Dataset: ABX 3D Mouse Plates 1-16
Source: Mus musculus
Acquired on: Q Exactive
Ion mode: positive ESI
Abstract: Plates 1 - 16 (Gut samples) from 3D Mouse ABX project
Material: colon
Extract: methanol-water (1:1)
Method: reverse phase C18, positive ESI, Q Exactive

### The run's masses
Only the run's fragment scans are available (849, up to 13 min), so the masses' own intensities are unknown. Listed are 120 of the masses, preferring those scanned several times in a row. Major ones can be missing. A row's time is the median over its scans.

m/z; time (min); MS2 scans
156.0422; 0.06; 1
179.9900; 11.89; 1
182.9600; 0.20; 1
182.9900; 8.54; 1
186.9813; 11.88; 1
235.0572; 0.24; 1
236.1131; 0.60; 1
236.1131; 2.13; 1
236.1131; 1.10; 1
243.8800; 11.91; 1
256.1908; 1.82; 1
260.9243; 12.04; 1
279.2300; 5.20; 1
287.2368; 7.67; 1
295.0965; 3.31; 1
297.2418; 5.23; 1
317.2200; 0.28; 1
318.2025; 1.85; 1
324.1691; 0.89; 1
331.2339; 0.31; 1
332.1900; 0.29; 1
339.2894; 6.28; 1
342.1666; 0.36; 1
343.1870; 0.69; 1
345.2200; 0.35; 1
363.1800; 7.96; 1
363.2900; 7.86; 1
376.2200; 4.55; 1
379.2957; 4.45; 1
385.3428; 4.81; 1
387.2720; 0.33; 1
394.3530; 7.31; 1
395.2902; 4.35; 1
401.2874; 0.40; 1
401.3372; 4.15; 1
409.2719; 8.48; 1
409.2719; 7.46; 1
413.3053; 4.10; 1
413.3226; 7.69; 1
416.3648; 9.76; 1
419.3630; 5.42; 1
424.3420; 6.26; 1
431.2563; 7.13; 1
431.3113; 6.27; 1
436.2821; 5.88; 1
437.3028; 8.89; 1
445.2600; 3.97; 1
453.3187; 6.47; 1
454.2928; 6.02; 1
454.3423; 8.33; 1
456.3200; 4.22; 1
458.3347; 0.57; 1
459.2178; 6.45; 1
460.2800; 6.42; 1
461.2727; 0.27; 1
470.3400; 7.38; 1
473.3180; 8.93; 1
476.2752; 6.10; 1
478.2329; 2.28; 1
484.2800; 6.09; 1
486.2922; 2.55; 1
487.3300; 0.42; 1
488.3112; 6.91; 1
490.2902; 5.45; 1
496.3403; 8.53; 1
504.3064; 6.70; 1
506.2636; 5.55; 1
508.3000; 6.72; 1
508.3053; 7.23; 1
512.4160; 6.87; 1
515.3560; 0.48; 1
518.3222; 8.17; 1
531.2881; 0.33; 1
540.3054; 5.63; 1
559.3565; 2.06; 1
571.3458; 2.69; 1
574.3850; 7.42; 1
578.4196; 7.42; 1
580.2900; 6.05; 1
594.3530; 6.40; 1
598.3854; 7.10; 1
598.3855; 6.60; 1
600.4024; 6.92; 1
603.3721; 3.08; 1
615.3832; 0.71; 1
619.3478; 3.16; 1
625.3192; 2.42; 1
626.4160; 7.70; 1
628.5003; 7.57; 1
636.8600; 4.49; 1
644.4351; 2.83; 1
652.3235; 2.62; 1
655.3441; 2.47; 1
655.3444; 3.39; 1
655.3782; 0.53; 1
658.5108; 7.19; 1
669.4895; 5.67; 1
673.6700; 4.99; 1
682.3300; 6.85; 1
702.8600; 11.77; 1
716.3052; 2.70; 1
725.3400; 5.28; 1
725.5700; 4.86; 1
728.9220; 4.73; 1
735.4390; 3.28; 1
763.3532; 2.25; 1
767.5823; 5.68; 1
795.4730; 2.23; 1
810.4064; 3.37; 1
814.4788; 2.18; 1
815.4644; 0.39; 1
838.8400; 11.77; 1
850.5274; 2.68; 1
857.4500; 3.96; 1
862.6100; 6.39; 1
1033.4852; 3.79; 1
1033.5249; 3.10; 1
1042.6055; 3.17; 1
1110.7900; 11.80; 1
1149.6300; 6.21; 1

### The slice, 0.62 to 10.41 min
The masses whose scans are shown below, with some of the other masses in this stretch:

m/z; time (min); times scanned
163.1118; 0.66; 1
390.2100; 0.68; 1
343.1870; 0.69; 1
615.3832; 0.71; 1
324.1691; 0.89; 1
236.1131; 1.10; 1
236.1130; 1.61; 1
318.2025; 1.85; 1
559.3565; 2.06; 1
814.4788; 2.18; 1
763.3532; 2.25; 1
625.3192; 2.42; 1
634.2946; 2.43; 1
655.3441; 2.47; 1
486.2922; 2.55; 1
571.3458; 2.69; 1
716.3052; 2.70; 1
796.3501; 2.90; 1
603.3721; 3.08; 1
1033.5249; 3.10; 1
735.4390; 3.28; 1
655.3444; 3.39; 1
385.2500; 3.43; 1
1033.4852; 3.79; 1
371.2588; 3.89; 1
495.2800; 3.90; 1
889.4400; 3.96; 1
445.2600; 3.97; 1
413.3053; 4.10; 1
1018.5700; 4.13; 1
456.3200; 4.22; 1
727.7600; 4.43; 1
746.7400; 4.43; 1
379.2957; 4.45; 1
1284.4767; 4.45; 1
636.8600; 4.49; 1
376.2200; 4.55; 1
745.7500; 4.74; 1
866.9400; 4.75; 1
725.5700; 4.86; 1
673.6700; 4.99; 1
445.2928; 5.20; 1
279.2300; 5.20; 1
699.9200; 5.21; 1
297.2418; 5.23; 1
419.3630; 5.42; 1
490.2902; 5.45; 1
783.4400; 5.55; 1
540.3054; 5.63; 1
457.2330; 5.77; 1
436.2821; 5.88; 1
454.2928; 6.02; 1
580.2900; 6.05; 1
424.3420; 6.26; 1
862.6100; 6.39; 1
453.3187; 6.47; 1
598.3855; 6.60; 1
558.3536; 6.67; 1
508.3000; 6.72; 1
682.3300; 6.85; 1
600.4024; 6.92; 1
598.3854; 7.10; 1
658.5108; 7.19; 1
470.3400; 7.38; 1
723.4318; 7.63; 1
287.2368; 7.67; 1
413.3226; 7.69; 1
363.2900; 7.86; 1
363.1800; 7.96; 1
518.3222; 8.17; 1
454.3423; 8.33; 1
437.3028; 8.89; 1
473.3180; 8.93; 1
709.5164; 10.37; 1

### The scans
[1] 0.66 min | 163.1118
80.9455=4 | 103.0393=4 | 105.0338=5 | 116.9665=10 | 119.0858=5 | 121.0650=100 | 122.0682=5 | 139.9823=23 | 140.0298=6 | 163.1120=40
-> Ion C11H15O+, likely [M+H]+ of C11H14O; structure open.
Candidates for C11H14O [M+H]+, with the chance of each: 4'-Isopropylacetophenone, CC(=O)c1ccc(C(C)C)cc1, p=0.44; none of these, p=0.56
Peaks: 105.0338 = C7H5O+ loss of C4H10; 119.0858 = C9H11+ loss of C2H4O; 121.0650 = C8H9O+ loss of C3H6; 163.1120 = C11H15O+ precursor

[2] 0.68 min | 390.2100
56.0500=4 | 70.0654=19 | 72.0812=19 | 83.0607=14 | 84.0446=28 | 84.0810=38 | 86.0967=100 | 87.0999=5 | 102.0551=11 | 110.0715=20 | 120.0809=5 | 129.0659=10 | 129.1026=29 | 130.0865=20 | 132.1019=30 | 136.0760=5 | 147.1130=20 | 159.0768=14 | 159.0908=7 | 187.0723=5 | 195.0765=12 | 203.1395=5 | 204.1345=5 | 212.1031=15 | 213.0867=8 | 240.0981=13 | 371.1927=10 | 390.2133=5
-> Low-mass fragments fit 159.0768 C6H11N2O3+, 147.1130 C6H15N2O2+, 132.1019 C6H14NO2+, 130.0865 C6H12NO2+, 129.1026 C6H13N2O+, 129.0659 C5H9N2O2+, 110.0715 C5H8N3+, 102.0551 C4H8NO2+, 86.0967 C5H12N+, 84.0810 C5H10N+, 84.0446 C4H6NO+, 83.0607 C4H7N2+, 72.0812 C4H10N+, 70.0654 C4H8N+. Commonly read as 110.0715 (histidine immonium), 86.0967 (leucine or isoleucine immonium), 84.0810 (lysine or pipecolate immonium), though other structures fit. No formula scored well. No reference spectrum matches.

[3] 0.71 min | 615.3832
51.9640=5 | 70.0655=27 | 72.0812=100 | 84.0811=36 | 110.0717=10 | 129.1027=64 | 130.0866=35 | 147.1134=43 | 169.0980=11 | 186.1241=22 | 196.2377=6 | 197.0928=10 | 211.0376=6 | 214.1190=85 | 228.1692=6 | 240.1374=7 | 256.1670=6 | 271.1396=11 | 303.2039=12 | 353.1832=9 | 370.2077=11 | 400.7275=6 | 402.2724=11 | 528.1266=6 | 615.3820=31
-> Ion C27H51N8O8+, likely [M+H]+ of C27H50N8O8; structure open.
Candidates for C27H50N8O8 [M+H]+, with the chance of each: CC(C)C(N)C(=O)NC(CC(N)=O)C(=O)NC(C(=O)NCC(=O)NC(C(=O)NC(CCCCN)C(=O)O)C(C)C)C(C)C (in silico), p=0.11; none of these, p=0.89
Peaks: 70.0655 = C4H8N+; 72.0812 = C4H10N+; 84.0811 = C5H10N+; 110.0717 = C5H8N3+; 129.1027 = C6H13N2O+; 130.0866 = C6H12NO2+; 147.1134 = C6H15N2O2+; 169.0980 = C8H13N2O2+; 186.1241 = C8H16N3O2+; 197.0928 = C9H13N2O3+; 214.1190 = C9H16N3O3+; 353.1832 = C16H25N4O5+; 402.2724 = C18H36N5O5+; 615.3820 = C27H51N8O8+ precursor

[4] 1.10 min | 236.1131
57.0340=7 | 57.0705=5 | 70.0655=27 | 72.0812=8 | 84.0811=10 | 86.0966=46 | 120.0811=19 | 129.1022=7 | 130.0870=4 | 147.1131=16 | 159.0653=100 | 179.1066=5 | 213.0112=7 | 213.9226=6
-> The ion is C9H18NO6+.
Peaks: 57.0340 = C3H5O+; 57.0705 = C4H9+; 159.0653 = C7H11O4+ loss of C2H7NO2

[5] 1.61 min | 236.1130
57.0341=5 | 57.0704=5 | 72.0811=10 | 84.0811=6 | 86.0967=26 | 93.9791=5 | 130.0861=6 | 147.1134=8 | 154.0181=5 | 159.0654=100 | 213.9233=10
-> The ion is C9H18NO6+.
Peaks: 57.0341 = C3H5O+; 57.0704 = C4H9+; 159.0654 = C7H11O4+ loss of C2H7NO2

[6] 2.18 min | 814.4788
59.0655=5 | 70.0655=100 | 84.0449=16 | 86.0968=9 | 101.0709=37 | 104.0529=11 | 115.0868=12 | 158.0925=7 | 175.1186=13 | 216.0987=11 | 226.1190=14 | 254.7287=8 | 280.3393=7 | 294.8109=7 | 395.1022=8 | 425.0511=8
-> Low-mass fragments fit 158.0925 C6H12N3O2+, 115.0868 C5H11N2O+, 101.0709 C4H9N2O+, 86.0968 C5H12N+, 84.0449 C4H6NO+, 70.0655 C4H8N+. Commonly read as 84.0449 (glutamate or glutamine fragment), 70.0655 (proline immonium), though other structures fit. No formula scored well. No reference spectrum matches.

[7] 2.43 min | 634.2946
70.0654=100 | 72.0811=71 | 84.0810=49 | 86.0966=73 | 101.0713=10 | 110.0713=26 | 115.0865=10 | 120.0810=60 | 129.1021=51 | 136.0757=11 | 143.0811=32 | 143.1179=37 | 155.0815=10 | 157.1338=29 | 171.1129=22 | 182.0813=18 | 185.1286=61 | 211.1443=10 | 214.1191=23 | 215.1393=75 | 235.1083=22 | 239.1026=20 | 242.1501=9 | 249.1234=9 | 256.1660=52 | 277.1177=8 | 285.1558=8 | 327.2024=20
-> Low-mass fragments fit 171.1129 C8H15N2O2+, 157.1338 C8H17N2O+, 155.0815 C7H11N2O2+, 143.1179 C7H15N2O+, 143.0811 C6H11N2O2+, 136.0757 C8H10NO+, 120.0810 C8H10N+, 115.0865 C5H11N2O+, 110.0713 C5H8N3+, 101.0713 C4H9N2O+, 86.0966 C5H12N+, 84.0810 C5H10N+, 72.0811 C4H10N+, 70.0654 C4H8N+. Commonly read as 120.0810 (phenylalanine immonium), 110.0713 (histidine immonium), 86.0966 (leucine or isoleucine immonium), though other structures fit. No formula scored well. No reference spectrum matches.

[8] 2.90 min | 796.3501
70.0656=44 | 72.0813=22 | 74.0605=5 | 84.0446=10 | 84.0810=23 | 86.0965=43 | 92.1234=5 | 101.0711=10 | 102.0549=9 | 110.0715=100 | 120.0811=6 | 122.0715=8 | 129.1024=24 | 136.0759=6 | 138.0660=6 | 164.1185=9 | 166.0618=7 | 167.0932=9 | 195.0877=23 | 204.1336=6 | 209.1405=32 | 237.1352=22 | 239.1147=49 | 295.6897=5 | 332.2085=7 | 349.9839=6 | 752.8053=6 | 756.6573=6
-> Low-mass fragments fit 167.0932 C7H11N4O+, 164.1185 C9H14N3+, 138.0660 C6H8N3O+, 136.0759 C8H10NO+, 129.1024 C6H13N2O+, 122.0715 C6H8N3+, 120.0811 C8H10N+, 110.0715 C5H8N3+, 102.0549 C4H8NO2+, 101.0711 C4H9N2O+, 86.0965 C5H12N+, 84.0810 C5H10N+, 84.0446 C4H6NO+, 74.0605 C3H8NO+, 72.0813 C4H10N+, 70.0656 C4H8N+. Commonly read as 110.0715 (histidine immonium), 86.0965 (leucine or isoleucine immonium), 84.0810 (lysine or pipecolate immonium), though other structures fit. No formula scored well. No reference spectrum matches.

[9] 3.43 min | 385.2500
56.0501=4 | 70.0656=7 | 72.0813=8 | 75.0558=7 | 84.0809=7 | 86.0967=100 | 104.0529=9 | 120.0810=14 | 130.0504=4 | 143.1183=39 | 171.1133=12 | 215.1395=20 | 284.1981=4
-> Low-mass fragments fit 171.1133 C8H15N2O2+, 143.1183 C7H15N2O+, 120.0810 C8H10N+, 86.0967 C5H12N+, 84.0809 C5H10N+, 75.0558 C2H7N2O+, 72.0813 C4H10N+, 70.0656 C4H8N+. Commonly read as 86.0967 (leucine or isoleucine immonium), though other structures fit. Formula candidates: C23H33N2O3+, score 0.18. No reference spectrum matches.

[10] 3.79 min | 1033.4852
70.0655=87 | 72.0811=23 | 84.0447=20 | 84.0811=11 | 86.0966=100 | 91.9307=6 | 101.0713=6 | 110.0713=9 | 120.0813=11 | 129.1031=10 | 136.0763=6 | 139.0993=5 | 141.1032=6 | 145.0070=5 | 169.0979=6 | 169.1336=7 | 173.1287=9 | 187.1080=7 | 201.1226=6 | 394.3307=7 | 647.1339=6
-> Low-mass fragments fit 173.1287 C8H17N2O2+, 169.1336 C9H17N2O+, 136.0763 C8H10NO+, 120.0813 C8H10N+, 110.0713 C5H8N3+, 101.0713 C4H9N2O+, 86.0966 C5H12N+, 84.0811 C5H10N+, 84.0447 C4H6NO+, 72.0811 C4H10N+, 70.0655 C4H8N+. Commonly read as 86.0966 (leucine or isoleucine immonium), 84.0447 (glutamate or glutamine fragment), 70.0655 (proline immonium), though other structures fit. No formula scored well. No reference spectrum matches.

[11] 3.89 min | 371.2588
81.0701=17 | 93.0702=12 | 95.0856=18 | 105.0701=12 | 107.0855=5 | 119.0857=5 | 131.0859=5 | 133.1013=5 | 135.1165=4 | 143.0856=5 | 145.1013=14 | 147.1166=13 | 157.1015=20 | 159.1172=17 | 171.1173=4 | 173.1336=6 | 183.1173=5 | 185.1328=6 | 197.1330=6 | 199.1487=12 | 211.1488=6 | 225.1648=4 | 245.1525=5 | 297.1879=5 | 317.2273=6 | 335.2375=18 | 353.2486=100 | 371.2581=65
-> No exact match. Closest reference: Hyodeoxycholic acid, CC(CCC(=O)O)C1CCC2C3CC(O)C4CC(O)CCC4(C)C3CCC12C ([M+H-H2O]+ 375.2894), shifted by -4.0313 (-H4). Ion formula C24H35O3+. The link is tentative.
Peaks: 81.0701 = C6H9+; 93.0702 = C7H9+; 95.0856 = C7H11+; 105.0701 = C8H9+; 107.0855 = C8H11+; 119.0857 = C9H11+; 131.0859 = C10H11+; 133.1013 = C10H13+; 135.1165 = C10H15+; 143.0856 = C11H11+; 145.1013 = C11H13+; 147.1166 = C11H15+; 157.1015 = C12H13+; 159.1172 = C12H15+; 171.1173 = C13H15+; 183.1173 = C14H15+; 185.1328 = C14H17+; 197.1330 = C15H17+; 199.1487 = C15H19+; 211.1488 = C16H19+; 225.1648 = C17H21+; 317.2273 = C24H29+ loss of 3 H2O; 335.2375 = C24H31O+ loss of 2 H2O; 353.2486 = C24H33O2+ loss of H2O; 371.2581 = C24H35O3+ precursor

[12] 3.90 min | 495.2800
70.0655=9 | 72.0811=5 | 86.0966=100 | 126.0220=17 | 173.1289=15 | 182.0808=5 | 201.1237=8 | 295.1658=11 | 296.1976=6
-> Ion C24H39N4O7+, likely [M+H]+ of C24H38N4O7; structure open.
Candidates for C24H38N4O7 [M+H]+, with the chance of each: CCC(C)C(NC(=O)C(N)CO)C(=O)NC(C(=O)NC(Cc1ccc(O)cc1)C(=O)O)C(C)CC (in silico), p=0.06; CCC(C)C(NC(=O)C(N)CO)C(=O)NC(CC(C)C)C(=O)NC(Cc1ccc(O)cc1)C(=O)O (in silico), p=0.04; none of these, p=0.90
Peaks: 70.0655 = C4H8N+; 72.0811 = C4H10N+; 86.0966 = C5H12N+; 173.1289 = C8H17N2O2+; 182.0808 = C9H12NO3+; 201.1237 = C9H17N2O3+; 295.1658 = C15H23N2O4+; 296.1976 = C15H26N3O3+

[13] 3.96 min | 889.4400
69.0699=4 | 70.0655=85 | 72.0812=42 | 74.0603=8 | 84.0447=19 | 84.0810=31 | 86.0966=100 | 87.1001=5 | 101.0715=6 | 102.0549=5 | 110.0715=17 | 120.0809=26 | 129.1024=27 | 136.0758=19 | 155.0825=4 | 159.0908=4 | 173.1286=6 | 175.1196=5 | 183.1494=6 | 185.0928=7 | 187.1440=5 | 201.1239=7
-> Low-mass fragments fit 173.1286 C8H17N2O2+, 136.0758 C8H10NO+, 129.1024 C6H13N2O+, 120.0809 C8H10N+, 110.0715 C5H8N3+, 101.0715 C4H9N2O+, 86.0966 C5H12N+, 84.0810 C5H10N+, 84.0447 C4H6NO+, 74.0603 C3H8NO+, 72.0812 C4H10N+, 70.0655 C4H8N+. Commonly read as 136.0758 (tyrosine immonium), 120.0809 (phenylalanine immonium), 110.0715 (histidine immonium), though other structures fit. No formula scored well. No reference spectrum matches.

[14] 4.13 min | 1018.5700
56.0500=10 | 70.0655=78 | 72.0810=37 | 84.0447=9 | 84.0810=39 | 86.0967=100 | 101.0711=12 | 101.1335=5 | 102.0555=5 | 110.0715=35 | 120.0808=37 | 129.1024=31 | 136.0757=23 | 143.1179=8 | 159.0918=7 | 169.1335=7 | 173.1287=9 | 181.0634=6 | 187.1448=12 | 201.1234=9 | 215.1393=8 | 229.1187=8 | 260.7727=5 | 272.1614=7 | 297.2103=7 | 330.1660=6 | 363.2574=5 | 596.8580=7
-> Low-mass fragments fit 173.1287 C8H17N2O2+, 169.1335 C9H17N2O+, 159.0918 C10H11N2+, 143.1179 C7H15N2O+, 136.0757 C8H10NO+, 129.1024 C6H13N2O+, 120.0808 C8H10N+, 110.0715 C5H8N3+, 101.0711 C4H9N2O+, 86.0967 C5H12N+, 84.0810 C5H10N+, 84.0447 C4H6NO+, 72.0810 C4H10N+, 70.0655 C4H8N+, 56.0500 C3H6N+. Commonly read as 136.0757 (tyrosine immonium), 120.0808 (phenylalanine immonium), 110.0715 (histidine immonium), though other structures fit. No formula scored well. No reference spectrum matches.

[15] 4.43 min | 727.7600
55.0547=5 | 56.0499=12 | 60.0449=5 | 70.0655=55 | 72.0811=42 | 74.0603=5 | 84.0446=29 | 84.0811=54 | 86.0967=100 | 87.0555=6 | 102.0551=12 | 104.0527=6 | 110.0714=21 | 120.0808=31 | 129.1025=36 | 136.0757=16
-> Low-mass fragments fit 136.0757 C8H10NO+, 129.1025 C6H13N2O+, 120.0808 C8H10N+, 110.0714 C5H8N3+, 102.0551 C4H8NO2+, 87.0555 C3H7N2O+, 86.0967 C5H12N+, 84.0811 C5H10N+, 84.0446 C4H6NO+, 74.0603 C3H8NO+, 72.0811 C4H10N+, 70.0655 C4H8N+, 56.0499 C3H6N+, 55.0547 C4H7+. Commonly read as 136.0757 (tyrosine immonium), 120.0808 (phenylalanine immonium), 110.0714 (histidine immonium), though other structures fit. No formula scored well. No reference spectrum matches.

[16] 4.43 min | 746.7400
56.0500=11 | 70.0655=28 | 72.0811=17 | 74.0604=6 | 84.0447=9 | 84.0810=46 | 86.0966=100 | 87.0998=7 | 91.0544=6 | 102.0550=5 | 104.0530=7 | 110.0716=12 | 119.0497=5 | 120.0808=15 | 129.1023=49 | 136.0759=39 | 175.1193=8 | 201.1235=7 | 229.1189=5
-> Low-mass fragments fit 136.0759 C8H10NO+, 129.1023 C6H13N2O+, 120.0808 C8H10N+, 110.0716 C5H8N3+, 102.0550 C4H8NO2+, 91.0544 C7H7+, 86.0966 C5H12N+, 84.0810 C5H10N+, 84.0447 C4H6NO+, 74.0604 C3H8NO+, 72.0811 C4H10N+, 70.0655 C4H8N+, 56.0500 C3H6N+. Commonly read as 136.0759 (tyrosine immonium), 120.0808 (phenylalanine immonium), 86.0966 (leucine or isoleucine immonium), though other structures fit. No formula scored well. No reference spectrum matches.

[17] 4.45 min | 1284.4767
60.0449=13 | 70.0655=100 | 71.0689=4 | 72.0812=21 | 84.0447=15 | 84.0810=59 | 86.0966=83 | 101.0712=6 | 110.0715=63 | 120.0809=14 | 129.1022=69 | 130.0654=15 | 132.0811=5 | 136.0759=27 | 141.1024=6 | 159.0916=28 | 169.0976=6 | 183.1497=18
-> Low-mass fragments fit 169.0976 C8H13N2O2+, 159.0916 C10H11N2+, 141.1024 C7H13N2O+, 136.0759 C8H10NO+, 130.0654 C9H8N+, 129.1022 C6H13N2O+, 120.0809 C8H10N+, 110.0715 C5H8N3+, 101.0712 C4H9N2O+, 86.0966 C5H12N+, 84.0810 C5H10N+, 84.0447 C4H6NO+, 72.0812 C4H10N+, 70.0655 C4H8N+, 60.0449 C2H6NO+. Commonly read as 159.0916 (tryptophan immonium), 136.0759 (tyrosine immonium), 130.0654 (indole methylene), though other structures fit. No formula scored well. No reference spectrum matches.

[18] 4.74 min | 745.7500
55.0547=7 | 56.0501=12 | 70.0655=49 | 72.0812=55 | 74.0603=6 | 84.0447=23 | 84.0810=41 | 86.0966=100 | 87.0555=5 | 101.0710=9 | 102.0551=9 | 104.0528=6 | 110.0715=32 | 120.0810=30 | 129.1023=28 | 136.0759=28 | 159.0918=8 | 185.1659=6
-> Low-mass fragments fit 159.0918 C10H11N2+, 136.0759 C8H10NO+, 129.1023 C6H13N2O+, 120.0810 C8H10N+, 110.0715 C5H8N3+, 102.0551 C4H8NO2+, 101.0710 C4H9N2O+, 87.0555 C3H7N2O+, 86.0966 C5H12N+, 84.0810 C5H10N+, 84.0447 C4H6NO+, 74.0603 C3H8NO+, 72.0812 C4H10N+, 70.0655 C4H8N+, 56.0501 C3H6N+, 55.0547 C4H7+. Commonly read as 136.0759 (tyrosine immonium), 120.0810 (phenylalanine immonium), 110.0715 (histidine immonium), though other structures fit. No formula scored well. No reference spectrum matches.

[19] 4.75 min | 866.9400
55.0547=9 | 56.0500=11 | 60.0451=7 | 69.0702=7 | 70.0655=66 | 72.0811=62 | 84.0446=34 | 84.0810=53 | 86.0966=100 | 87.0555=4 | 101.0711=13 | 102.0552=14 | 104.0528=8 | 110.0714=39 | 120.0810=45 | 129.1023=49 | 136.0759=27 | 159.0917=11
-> Low-mass fragments fit 159.0917 C10H11N2+, 136.0759 C8H10NO+, 129.1023 C6H13N2O+, 120.0810 C8H10N+, 110.0714 C5H8N3+, 102.0552 C4H8NO2+, 101.0711 C4H9N2O+, 86.0966 C5H12N+, 84.0810 C5H10N+, 84.0446 C4H6NO+, 72.0811 C4H10N+, 70.0655 C4H8N+, 69.0702 C5H9+, 60.0451 C2H6NO+, 56.0500 C3H6N+, 55.0547 C4H7+. Commonly read as 136.0759 (tyrosine immonium), 120.0810 (phenylalanine immonium), 110.0714 (histidine immonium), though other structures fit. No formula scored well. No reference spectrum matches.

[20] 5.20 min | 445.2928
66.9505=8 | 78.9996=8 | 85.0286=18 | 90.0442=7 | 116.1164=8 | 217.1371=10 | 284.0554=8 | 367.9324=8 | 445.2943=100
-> The ion is C25H42NaO5+. Another ion of the same compound would help confirm this.

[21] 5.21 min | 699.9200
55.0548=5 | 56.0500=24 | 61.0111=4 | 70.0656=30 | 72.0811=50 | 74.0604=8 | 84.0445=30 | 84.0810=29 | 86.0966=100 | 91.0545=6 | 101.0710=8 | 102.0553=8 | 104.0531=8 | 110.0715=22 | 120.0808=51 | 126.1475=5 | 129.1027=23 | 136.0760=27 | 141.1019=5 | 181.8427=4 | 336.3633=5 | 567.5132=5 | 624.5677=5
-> Low-mass fragments fit 136.0760 C8H10NO+, 129.1027 C6H13N2O+, 120.0808 C8H10N+, 110.0715 C5H8N3+, 102.0553 C4H8NO2+, 101.0710 C4H9N2O+, 91.0545 C7H7+, 86.0966 C5H12N+, 84.0810 C5H10N+, 84.0445 C4H6NO+, 74.0604 C3H8NO+, 72.0811 C4H10N+, 70.0656 C4H8N+, 56.0500 C3H6N+, 55.0548 C4H7+. Commonly read as 136.0760 (tyrosine immonium), 120.0808 (phenylalanine immonium), 110.0715 (histidine immonium), though other structures fit. No formula scored well. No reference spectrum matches.

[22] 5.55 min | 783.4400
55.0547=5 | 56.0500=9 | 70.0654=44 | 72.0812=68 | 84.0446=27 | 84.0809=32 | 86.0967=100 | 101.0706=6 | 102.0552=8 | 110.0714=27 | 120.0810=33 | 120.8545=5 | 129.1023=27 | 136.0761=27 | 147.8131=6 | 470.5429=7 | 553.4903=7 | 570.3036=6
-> Low-mass fragments fit 136.0761 C8H10NO+, 129.1023 C6H13N2O+, 120.0810 C8H10N+, 110.0714 C5H8N3+, 102.0552 C4H8NO2+, 101.0706 C4H9N2O+, 86.0967 C5H12N+, 84.0809 C5H10N+, 84.0446 C4H6NO+, 72.0812 C4H10N+, 70.0654 C4H8N+, 56.0500 C3H6N+. Commonly read as 136.0761 (tyrosine immonium), 120.0810 (phenylalanine immonium), 110.0714 (histidine immonium), though other structures fit. No formula scored well. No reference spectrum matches.

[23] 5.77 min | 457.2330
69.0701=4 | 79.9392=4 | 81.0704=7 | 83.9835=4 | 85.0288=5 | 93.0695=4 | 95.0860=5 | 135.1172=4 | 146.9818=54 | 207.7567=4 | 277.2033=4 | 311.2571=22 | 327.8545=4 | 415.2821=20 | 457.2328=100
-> The ion is C21H39NaO7P+. Another ion of the same compound would help confirm this.
Peaks: 69.0701 = C5H9+; 81.0704 = C6H9+; 85.0288 = C4H5O2+; 93.0695 = C7H9+; 95.0860 = C7H11+; 135.1172 = C10H15+; 146.9818 = C2H5NaO4P+; 311.2571 = C17H36NaO3+; 457.2328 = C21H39NaO7P+ precursor

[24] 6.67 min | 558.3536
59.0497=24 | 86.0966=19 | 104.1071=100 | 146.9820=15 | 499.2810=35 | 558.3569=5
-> Ion C27H54NNaO7P+, likely [M+Na]+ of C27H54NO7P; structure open.
Peaks: 59.0497 = C3H7O+; 86.0966 = C5H12N+; 104.1071 = C5H14NO+; 146.9820 = C2H5NaO4P+; 499.2810 = C24H45NaO7P+ loss of C3H9N; 558.3569 = C27H54NNaO7P+ precursor

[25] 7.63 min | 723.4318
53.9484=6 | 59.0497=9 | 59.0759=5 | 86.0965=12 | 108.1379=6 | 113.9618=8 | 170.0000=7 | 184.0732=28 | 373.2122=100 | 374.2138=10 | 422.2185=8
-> Low-mass fragments fit 86.0965 C5H12N+, 59.0497 C3H7O+. No formula scored well. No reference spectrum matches.

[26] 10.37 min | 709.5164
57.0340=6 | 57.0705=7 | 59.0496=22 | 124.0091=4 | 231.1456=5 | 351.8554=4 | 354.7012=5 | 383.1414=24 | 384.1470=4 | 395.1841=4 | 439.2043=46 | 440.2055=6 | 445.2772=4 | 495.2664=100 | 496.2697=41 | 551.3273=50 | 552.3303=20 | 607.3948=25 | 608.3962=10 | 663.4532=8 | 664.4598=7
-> Low-mass fragments fit 59.0496 C3H7O+, 57.0705 C4H9+, 57.0340 C3H5O+. No formula scored well. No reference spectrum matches.

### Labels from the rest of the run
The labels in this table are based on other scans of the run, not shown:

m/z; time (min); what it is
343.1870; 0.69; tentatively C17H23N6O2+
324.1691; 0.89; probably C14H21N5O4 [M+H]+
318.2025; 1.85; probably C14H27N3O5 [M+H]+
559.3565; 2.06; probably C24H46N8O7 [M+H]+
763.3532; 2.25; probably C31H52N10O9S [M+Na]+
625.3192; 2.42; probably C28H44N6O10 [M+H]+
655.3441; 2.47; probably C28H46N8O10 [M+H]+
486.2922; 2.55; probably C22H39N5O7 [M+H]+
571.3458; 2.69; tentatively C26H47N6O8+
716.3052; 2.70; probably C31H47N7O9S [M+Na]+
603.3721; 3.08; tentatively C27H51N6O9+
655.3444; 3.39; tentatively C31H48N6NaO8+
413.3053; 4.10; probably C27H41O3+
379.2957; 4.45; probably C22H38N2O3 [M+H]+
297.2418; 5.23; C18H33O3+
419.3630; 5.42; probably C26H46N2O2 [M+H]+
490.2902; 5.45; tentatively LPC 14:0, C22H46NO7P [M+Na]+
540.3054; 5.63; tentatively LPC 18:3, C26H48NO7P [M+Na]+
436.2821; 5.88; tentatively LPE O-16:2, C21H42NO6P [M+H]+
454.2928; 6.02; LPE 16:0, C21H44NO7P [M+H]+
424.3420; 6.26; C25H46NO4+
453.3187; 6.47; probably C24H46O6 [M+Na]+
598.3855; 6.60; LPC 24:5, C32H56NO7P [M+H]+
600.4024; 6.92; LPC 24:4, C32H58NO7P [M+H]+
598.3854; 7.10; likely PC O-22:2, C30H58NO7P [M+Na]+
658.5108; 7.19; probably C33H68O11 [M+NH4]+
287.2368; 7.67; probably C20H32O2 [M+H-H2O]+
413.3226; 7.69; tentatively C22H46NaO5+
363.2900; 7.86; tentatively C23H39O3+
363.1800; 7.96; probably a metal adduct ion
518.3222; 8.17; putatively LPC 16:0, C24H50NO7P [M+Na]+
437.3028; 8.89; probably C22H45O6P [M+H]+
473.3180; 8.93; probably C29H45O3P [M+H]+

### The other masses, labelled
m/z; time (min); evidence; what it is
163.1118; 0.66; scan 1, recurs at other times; probably C11H14O [M+H]+ (perhaps background, or a peak's tail)
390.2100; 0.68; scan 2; unknown
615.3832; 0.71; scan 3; probably C27H50N8O8 [M+H]+
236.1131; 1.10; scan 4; C9H18NO6+
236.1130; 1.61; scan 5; C9H18NO6+
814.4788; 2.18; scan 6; unknown
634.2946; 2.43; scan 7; unknown
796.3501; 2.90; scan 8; unknown
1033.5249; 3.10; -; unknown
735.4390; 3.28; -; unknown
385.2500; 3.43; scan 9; unknown
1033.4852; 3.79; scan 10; unknown
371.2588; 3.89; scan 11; C24H35O3+
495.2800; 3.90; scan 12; probably C24H38N4O7 [M+H]+
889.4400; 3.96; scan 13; unknown
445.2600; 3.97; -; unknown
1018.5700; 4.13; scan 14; unknown
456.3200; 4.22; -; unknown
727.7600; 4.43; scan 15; unknown
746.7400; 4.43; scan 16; unknown
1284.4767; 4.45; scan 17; unknown
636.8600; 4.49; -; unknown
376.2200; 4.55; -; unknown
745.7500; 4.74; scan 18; unknown
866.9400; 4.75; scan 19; unknown
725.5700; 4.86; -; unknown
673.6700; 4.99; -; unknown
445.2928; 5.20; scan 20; probably C25H42NaO5+
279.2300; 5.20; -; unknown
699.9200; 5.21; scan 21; unknown
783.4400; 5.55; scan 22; unknown
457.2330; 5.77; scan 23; probably C21H39NaO7P+
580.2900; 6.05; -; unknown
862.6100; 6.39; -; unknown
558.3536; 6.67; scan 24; probably C27H54NO7P [M+Na]+
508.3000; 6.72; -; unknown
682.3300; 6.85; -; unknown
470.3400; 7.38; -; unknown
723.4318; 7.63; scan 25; unknown
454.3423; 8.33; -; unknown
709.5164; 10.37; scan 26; unknown